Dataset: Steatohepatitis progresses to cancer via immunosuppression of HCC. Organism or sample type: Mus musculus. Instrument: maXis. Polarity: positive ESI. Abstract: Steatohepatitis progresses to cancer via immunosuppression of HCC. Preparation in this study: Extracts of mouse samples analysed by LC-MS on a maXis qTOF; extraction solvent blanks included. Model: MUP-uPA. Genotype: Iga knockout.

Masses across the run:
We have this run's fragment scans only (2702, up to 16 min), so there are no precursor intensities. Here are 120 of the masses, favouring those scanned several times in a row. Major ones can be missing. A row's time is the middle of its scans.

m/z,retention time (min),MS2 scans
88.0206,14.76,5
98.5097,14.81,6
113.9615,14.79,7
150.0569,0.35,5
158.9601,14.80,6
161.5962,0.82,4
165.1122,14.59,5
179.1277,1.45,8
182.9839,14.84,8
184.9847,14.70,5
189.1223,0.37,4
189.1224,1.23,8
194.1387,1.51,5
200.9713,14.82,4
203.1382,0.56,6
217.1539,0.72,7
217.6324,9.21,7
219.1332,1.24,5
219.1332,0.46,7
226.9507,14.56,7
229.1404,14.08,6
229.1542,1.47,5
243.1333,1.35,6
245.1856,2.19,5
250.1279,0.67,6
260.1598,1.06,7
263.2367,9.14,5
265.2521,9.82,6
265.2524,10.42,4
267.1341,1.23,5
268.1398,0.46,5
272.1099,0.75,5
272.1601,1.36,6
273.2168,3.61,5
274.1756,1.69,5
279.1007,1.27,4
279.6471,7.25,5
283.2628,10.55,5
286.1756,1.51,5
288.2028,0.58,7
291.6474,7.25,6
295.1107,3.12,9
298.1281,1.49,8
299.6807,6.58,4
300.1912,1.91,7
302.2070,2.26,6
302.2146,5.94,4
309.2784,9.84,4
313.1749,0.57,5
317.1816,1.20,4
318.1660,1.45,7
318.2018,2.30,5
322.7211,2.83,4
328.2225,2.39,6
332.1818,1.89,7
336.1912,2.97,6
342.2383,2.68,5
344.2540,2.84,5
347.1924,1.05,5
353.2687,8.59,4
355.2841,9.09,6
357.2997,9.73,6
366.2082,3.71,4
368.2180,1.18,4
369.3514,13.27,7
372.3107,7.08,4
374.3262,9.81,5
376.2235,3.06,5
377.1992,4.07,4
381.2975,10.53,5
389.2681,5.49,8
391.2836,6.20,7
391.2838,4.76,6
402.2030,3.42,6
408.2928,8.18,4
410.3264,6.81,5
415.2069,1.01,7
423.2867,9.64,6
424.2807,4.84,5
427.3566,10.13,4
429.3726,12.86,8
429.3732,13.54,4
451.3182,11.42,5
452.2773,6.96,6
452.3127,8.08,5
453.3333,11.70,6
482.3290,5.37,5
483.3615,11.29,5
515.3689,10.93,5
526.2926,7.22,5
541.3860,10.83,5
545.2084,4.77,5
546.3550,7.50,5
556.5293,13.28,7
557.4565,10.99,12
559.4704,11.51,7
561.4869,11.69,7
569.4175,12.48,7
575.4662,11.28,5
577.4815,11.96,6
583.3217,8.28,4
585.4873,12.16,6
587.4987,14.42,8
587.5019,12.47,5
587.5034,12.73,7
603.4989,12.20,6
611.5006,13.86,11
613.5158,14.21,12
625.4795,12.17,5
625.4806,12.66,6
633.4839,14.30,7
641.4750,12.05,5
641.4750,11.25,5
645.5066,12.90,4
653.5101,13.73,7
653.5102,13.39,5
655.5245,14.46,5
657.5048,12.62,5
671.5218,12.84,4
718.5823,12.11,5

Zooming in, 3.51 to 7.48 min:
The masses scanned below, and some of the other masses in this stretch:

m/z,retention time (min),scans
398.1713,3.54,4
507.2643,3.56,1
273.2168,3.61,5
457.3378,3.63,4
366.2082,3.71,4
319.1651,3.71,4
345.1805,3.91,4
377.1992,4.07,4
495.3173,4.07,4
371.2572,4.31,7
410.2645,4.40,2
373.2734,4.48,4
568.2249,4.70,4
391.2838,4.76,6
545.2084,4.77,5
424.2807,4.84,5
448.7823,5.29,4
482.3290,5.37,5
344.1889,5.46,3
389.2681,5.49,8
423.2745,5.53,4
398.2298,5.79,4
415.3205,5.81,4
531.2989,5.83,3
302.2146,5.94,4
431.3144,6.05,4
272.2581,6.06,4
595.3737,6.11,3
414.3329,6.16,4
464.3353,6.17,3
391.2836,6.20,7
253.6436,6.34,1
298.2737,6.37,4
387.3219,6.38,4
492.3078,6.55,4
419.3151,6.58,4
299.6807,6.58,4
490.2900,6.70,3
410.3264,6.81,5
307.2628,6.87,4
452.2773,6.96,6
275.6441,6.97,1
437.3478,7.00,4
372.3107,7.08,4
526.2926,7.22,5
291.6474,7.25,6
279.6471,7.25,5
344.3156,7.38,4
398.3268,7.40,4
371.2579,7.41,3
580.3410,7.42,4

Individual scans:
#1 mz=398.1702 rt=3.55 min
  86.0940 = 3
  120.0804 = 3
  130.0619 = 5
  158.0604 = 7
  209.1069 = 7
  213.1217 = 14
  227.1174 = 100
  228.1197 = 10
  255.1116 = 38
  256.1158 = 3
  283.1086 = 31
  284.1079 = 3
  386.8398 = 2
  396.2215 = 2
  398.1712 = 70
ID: Ion C21H24N3O5+, likely [M+H]+ of C21H23N3O5; structure open. Estimated probability 0.83.
Structure candidates for C21H23N3O5 [M+H]+, most likely first:
  O=C(Cc1c[nH]c2ccccc12)C(=O)N1CCCC1C(=O)N1CCCC1C(=O)O (in silico): 0.21
  none of these: 0.79
Peak formulas, by exact mass:
  209.1069 C14H13N2+
  213.1217 C10H17N2O3+
  227.1174 C14H15N2O+
  255.1116 C15H15N2O2+
  283.1086 C19H13N3+•
  398.1712 precursor

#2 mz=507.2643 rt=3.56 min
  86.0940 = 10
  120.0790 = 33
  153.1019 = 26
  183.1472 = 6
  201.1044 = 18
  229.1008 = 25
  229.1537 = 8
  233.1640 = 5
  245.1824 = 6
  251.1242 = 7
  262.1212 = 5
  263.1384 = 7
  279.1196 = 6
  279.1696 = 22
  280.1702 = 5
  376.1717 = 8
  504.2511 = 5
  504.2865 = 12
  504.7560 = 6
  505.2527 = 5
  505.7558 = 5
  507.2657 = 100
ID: By mass alone: 153.1019 C8H13N2O+.

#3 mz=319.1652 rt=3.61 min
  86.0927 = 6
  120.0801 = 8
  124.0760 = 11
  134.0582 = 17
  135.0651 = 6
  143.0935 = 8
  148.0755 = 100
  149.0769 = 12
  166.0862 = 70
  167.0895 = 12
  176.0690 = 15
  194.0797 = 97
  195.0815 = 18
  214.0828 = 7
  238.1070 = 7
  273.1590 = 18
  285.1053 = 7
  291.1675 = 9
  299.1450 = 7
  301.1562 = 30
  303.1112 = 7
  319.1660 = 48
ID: Ion C17H23N2O4+, likely [M+H]+ of C17H22N2O4; structure open. Estimated probability 0.91.
Peak formulas, by exact mass:
  120.0801 C8H10N+
  124.0760 C7H10NO+
  135.0651 C5H11O4+
  148.0755 C9H10NO+
  166.0862 C9H12NO2+
  176.0690 C10H10NO2+
  194.0797 C10H12NO3+
  238.1070 C12H16NO4+ loss of C5H7N
  273.1590 C16H21N2O2+ loss of CH2O2
  319.1660 precursor

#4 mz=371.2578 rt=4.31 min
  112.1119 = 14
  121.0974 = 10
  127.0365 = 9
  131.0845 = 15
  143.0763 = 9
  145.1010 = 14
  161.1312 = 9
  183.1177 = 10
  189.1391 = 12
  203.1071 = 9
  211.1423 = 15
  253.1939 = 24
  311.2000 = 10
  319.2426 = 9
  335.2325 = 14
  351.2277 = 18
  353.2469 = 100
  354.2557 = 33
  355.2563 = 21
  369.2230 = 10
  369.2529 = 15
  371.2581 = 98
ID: Composition C24H35O3+; not identified further. Possibly formed in the source. Estimated probability 0.99.
Peak formulas, by exact mass:
  131.0845 C10H11+
  145.1010 C11H13+
  161.1312 C12H17+
  253.1939 C19H25+
  311.2000 C21H27O2+ loss of C3H8O
  353.2469 C24H33O2+ loss of H2O

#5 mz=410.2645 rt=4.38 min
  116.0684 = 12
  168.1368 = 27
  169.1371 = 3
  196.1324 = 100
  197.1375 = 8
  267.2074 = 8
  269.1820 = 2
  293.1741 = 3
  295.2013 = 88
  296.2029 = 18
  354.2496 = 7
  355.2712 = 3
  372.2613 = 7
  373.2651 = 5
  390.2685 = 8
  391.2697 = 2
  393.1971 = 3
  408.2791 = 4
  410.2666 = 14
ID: Ion C21H36N3O5+, likely [M+H]+ of C21H35N3O5; structure open. Estimated probability 0.97.
Peak formulas, by exact mass:
  168.1368 C10H18NO+
  196.1324 C11H18NO2+
  295.2013 C16H27N2O3+
  410.2666 precursor

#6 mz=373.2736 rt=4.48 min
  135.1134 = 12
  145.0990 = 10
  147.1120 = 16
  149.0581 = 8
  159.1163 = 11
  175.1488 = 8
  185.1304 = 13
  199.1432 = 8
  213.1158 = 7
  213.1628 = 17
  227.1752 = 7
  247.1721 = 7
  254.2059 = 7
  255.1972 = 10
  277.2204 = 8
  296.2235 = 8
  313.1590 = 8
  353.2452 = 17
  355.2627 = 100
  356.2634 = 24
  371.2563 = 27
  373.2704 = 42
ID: Composition C24H37O3+; not identified further. Estimated probability 0.99. Class: Steroids and steroid derivatives.
Peak formulas, by exact mass:
  149.0581 C9H9O2+
  159.1163 C12H15+
  213.1628 C16H21+
  355.2627 C24H35O2+ loss of H2O
  373.2704 precursor

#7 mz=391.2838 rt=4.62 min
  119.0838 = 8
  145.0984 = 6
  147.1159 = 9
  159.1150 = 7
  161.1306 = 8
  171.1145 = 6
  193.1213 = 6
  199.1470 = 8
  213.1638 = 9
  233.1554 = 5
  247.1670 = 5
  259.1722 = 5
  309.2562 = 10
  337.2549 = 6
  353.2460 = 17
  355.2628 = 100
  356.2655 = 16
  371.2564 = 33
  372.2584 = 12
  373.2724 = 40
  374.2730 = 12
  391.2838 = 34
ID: Composition C24H39O4+; not identified further. Estimated probability 1.00.
Peak formulas, by exact mass:
  147.1159 C11H15+
  193.1213 C12H17O2+
  199.1470 C15H19+
  213.1638 C16H21+
  309.2562 C23H33+
  355.2628 C24H35O2+ loss of 2 H2O
  373.2724 C24H37O3+ loss of H2O
  391.2838 precursor

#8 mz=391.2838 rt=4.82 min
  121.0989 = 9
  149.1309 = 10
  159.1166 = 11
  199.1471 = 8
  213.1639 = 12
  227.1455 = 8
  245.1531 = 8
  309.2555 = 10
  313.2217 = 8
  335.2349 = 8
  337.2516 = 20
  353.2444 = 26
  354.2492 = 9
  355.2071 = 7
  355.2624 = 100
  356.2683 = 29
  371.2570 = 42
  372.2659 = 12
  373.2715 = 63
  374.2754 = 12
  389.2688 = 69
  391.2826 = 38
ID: Composition C24H39O4+; not identified further. Estimated probability 1.00. Class: Steroids and steroid derivatives.
Peak formulas, by exact mass:
  149.1309 C11H17+
  159.1166 C12H15+
  199.1471 C15H19+
  245.1531 C16H21O2+
  309.2555 C23H33+
  337.2516 C24H33O+ loss of 3 H2O
  355.2624 C24H35O2+ loss of 2 H2O
  372.2659 C24H36O3+•
  373.2715 C24H37O3+ loss of H2O
  391.2826 precursor

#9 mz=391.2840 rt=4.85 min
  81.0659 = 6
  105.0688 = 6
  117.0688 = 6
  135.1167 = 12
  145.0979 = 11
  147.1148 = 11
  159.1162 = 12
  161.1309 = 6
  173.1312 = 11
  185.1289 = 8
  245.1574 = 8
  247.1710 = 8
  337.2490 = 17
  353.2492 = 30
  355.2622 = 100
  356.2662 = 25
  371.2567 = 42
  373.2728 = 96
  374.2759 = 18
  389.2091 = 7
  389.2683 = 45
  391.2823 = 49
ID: Composition C24H39O4+; not identified further. Estimated probability 1.00. Class: Steroids and steroid derivatives.
Peak formulas, by exact mass:
  105.0688 C8H9+
  117.0688 C9H9+
  135.1167 C10H15+
  159.1162 C12H15+
  161.1309 C12H17+
  173.1312 C13H17+
  355.2622 C24H35O2+ loss of 2 H2O
  373.2728 C24H37O3+ loss of H2O
  391.2823 precursor

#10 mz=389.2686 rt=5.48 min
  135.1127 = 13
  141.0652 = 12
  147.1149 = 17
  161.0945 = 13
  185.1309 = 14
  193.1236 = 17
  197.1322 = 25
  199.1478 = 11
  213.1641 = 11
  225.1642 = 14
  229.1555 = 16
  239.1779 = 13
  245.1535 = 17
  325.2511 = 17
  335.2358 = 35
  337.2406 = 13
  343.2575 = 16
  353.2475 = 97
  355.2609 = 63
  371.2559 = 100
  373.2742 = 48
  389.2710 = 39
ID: Composition C24H37O4+; not identified further. Estimated probability 1.00. Class: Steroids and steroid derivatives.
Peak formulas, by exact mass:
  161.0945 C11H13O+
  185.1309 C14H17+
  197.1322 C15H17+
  199.1478 C15H19+
  239.1779 C18H23+
  245.1535 C16H21O2+
  325.2511 C23H33O+ loss of CH2O2 + H2O
  335.2358 C24H31O+ loss of 3 H2O
  353.2475 C24H33O2+ loss of 2 H2O
  371.2559 C24H35O3+ loss of H2O
  389.2710 precursor

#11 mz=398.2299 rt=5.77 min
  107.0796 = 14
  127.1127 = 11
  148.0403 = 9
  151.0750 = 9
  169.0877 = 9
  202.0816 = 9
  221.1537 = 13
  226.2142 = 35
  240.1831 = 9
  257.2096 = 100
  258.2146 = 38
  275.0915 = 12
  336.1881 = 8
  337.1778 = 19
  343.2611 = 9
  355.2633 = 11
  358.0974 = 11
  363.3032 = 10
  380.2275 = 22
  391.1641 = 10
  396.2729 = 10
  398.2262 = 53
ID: Lipid: LPE 12:0 (C17H36NO7P, [M+H]+).
Peak formulas, by exact mass:
  151.0750 C9H11O2+
  257.2096 C15H29O3+
  398.2262 precursor

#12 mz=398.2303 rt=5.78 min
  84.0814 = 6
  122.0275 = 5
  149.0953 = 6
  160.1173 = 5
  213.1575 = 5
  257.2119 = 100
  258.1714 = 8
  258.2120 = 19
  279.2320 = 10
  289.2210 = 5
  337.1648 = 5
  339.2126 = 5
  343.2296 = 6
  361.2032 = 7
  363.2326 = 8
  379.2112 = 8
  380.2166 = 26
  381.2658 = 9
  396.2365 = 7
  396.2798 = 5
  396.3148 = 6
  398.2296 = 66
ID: lysophosphatidylethanolamine; LPE 12:0; C17H36NO7P; [M+H]+.
Peak formulas, by exact mass:
  84.0814 C5H10N+
  149.0953 C10H13O+
  380.2166 C17H35NO6P+ loss of H2O
  398.2296 precursor

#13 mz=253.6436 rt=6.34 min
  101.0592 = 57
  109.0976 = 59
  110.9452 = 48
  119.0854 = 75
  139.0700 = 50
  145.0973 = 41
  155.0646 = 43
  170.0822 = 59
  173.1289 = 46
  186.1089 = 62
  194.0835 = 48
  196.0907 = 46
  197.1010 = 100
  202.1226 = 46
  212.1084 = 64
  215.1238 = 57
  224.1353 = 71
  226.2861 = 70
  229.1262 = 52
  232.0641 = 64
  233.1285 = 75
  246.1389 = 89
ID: Unassigned.

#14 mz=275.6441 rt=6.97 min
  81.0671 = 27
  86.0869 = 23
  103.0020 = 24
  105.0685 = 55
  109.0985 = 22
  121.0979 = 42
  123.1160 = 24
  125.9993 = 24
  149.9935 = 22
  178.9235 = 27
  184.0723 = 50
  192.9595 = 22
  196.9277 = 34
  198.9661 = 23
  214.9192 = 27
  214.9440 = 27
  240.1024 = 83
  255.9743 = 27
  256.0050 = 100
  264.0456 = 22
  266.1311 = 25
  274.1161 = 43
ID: Unknown.

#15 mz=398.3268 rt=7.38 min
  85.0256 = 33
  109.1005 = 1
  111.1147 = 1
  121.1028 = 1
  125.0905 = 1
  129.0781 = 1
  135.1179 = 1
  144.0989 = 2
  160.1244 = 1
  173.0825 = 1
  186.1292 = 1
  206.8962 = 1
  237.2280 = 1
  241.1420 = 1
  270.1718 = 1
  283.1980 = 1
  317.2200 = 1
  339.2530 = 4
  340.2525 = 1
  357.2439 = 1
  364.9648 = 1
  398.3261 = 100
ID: Composition C23H44NO4+; not identified further.

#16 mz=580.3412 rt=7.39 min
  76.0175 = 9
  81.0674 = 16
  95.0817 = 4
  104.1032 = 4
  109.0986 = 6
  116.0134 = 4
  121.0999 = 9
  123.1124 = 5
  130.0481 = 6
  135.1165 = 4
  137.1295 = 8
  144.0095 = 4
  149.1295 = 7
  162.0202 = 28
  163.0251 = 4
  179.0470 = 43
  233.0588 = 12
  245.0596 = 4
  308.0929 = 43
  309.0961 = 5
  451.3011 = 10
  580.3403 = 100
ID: Composition C30H50N3O6S+; not identified further. Estimated probability 0.98. Class: Carboxylic acids and derivatives.
Peak formulas, by exact mass:
  121.0999 C9H13+
  135.1165 C10H15+
  245.0596 C17H9O2+
  580.3403 precursor

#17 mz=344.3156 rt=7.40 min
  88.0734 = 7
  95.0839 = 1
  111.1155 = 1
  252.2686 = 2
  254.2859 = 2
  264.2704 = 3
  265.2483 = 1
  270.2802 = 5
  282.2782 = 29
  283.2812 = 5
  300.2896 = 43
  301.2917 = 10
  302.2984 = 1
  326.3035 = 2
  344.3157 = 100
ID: Composition C20H42NO3+; not identified further. A better scan would help confirm this. Estimated probability 0.95.
Peak formulas, by exact mass:
  282.2782 C18H36NO+ loss of C2H6O2
  300.2896 C18H38NO2+ loss of C2H4O
  326.3035 C20H40NO2+ loss of H2O
  344.3157 precursor

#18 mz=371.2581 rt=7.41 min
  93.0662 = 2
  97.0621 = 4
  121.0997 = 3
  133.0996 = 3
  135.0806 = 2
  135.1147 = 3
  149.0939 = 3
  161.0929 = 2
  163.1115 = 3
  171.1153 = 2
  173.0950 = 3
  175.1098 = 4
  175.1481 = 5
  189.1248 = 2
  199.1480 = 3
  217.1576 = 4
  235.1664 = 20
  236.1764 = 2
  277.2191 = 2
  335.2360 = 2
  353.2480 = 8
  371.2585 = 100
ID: Composition C24H35O3+; not identified further. A better scan would help confirm this.

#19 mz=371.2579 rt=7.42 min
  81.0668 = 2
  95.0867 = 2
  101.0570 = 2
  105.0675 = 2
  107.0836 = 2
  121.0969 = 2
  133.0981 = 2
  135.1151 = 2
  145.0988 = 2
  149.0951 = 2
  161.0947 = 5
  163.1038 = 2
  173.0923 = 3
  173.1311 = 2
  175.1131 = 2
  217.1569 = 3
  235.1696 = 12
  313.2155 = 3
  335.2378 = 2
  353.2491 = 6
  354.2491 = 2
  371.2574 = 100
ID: Composition C24H35O3+; not identified further. A better scan would help confirm this.

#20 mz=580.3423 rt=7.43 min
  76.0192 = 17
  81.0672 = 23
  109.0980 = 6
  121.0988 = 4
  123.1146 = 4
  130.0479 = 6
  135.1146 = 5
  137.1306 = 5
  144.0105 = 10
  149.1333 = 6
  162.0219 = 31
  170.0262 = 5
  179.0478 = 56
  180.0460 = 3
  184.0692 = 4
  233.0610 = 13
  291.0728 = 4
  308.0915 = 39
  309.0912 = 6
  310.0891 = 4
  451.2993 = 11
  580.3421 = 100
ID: Tentatively CC(C)=CCCC(C)=CCCC(C)=CCCC(C)=CCSCC(NC(=O)CCC(N)C(=O)O)C(=O)NCC(=O)O or a related isomer (C30H49N3O6S, [M+H]+). Estimated probability 0.63. Class: Carboxylic acids and derivatives.
Peak formulas, by exact mass:
  144.0105 C5H6NO2S+
  162.0219 C5H8NO3S+
  170.0262 C7H8NO2S+
  233.0610 C11H11N3OS+•
  308.0915 C18H14NO4+
  309.0912 C17H15N3OS+•
  310.0891 C18H16NO2S+
  451.2993 C28H41N3S+•
  580.3421 precursor

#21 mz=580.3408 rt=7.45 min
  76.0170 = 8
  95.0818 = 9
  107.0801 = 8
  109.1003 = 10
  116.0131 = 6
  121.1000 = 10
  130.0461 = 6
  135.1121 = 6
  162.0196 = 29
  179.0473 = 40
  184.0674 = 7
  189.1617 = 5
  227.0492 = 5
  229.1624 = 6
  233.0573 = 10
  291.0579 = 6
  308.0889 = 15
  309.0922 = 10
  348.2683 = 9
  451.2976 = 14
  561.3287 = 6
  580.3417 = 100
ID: Ion C30H50N3O6S+, likely [M+H]+ of C30H49N3O6S; structure open. Estimated probability 0.74. Class: Carboxylic acids and derivatives.
Structure candidates for C30H49N3O6S [M+H]+, most likely first:
  CC(C)=CCCC(C)=CCCC(C)=CCCC(C)=CCNC(CCC(=O)NC(CS)C(=O)NCC(=O)O)C(=O)O: 0.39
  CC(C)=CCCC(C)=CCCC(C)=CCCC(C)=CCSCC(NC(=O)CCC(N)C(=O)O)C(=O)NCC(=O)O: 0.24
  none of these: 0.37
Peak formulas, by exact mass:
  107.0801 C3H11N2O2+
  109.1003 C8H13+
  121.1000 C9H13+
  135.1121 C5H15N2O2+
  179.0473 C5H11N2O3S+
  227.0492 C12H9N3S+•
  291.0579 C17H11N2OS+
  308.0889 C10H18N3O6S+
  309.0922 C19H17O2S+
  348.2683 C25H34N+
  451.2976 C25H43N2O3S+
  580.3417 precursor

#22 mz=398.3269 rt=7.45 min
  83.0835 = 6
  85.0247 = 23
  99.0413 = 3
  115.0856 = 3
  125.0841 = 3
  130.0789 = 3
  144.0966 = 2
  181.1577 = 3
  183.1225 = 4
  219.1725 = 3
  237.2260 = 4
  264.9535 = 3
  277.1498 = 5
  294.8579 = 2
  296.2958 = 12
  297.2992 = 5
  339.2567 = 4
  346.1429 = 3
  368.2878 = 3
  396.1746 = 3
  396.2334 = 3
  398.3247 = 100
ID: Composition C23H44NO4+; not identified further. A better scan would help confirm this.

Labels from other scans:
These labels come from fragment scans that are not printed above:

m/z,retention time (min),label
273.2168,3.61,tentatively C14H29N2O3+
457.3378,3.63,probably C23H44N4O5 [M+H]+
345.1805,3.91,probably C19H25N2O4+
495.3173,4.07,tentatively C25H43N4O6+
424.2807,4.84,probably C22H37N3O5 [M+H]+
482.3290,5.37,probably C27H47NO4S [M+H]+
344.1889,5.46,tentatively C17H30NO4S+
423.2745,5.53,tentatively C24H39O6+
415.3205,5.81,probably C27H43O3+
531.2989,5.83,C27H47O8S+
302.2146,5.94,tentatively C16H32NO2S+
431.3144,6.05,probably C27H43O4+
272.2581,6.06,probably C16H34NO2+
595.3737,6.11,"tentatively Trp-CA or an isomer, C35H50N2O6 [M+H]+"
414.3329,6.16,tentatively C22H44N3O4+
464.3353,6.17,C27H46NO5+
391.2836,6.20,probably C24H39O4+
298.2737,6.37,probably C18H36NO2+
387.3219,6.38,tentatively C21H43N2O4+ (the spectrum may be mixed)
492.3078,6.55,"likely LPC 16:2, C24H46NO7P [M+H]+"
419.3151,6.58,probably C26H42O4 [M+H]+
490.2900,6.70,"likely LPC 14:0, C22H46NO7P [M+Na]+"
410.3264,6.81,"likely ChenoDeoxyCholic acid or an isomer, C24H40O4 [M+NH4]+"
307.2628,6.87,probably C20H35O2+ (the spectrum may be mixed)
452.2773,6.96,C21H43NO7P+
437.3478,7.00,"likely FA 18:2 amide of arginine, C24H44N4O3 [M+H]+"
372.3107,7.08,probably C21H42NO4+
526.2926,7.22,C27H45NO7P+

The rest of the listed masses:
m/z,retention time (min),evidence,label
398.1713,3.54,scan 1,probably C21H23N3O5 [M+H]+
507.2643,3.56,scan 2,no label
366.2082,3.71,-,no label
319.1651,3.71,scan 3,probably C17H22N2O4 [M+H]+
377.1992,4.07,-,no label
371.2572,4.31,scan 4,C24H35O3+
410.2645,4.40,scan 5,probably C21H35N3O5 [M+H]+
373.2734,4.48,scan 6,C24H37O3+
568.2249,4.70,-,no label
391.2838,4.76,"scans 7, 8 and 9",C24H39O4+
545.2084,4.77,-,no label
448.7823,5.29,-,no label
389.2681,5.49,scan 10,C24H37O4+
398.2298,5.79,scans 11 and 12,"LPE 12:0, C17H36NO7P [M+H]+"
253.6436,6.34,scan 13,no label
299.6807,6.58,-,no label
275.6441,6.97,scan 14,no label
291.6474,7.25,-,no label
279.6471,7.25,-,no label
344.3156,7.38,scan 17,probably C20H42NO3+
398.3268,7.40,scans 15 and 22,probably C23H44NO4+
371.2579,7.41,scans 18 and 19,probably C24H35O3+
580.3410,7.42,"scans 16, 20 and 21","tentatively CC(C)=CCCC(C)=CCCC(C)=CCCC(C)=CCSCC(NC(=O)CCC(N)C(=O)O)C(=O)NCC(=O)O or an isomer, C30H49N3O6S [M+H]+"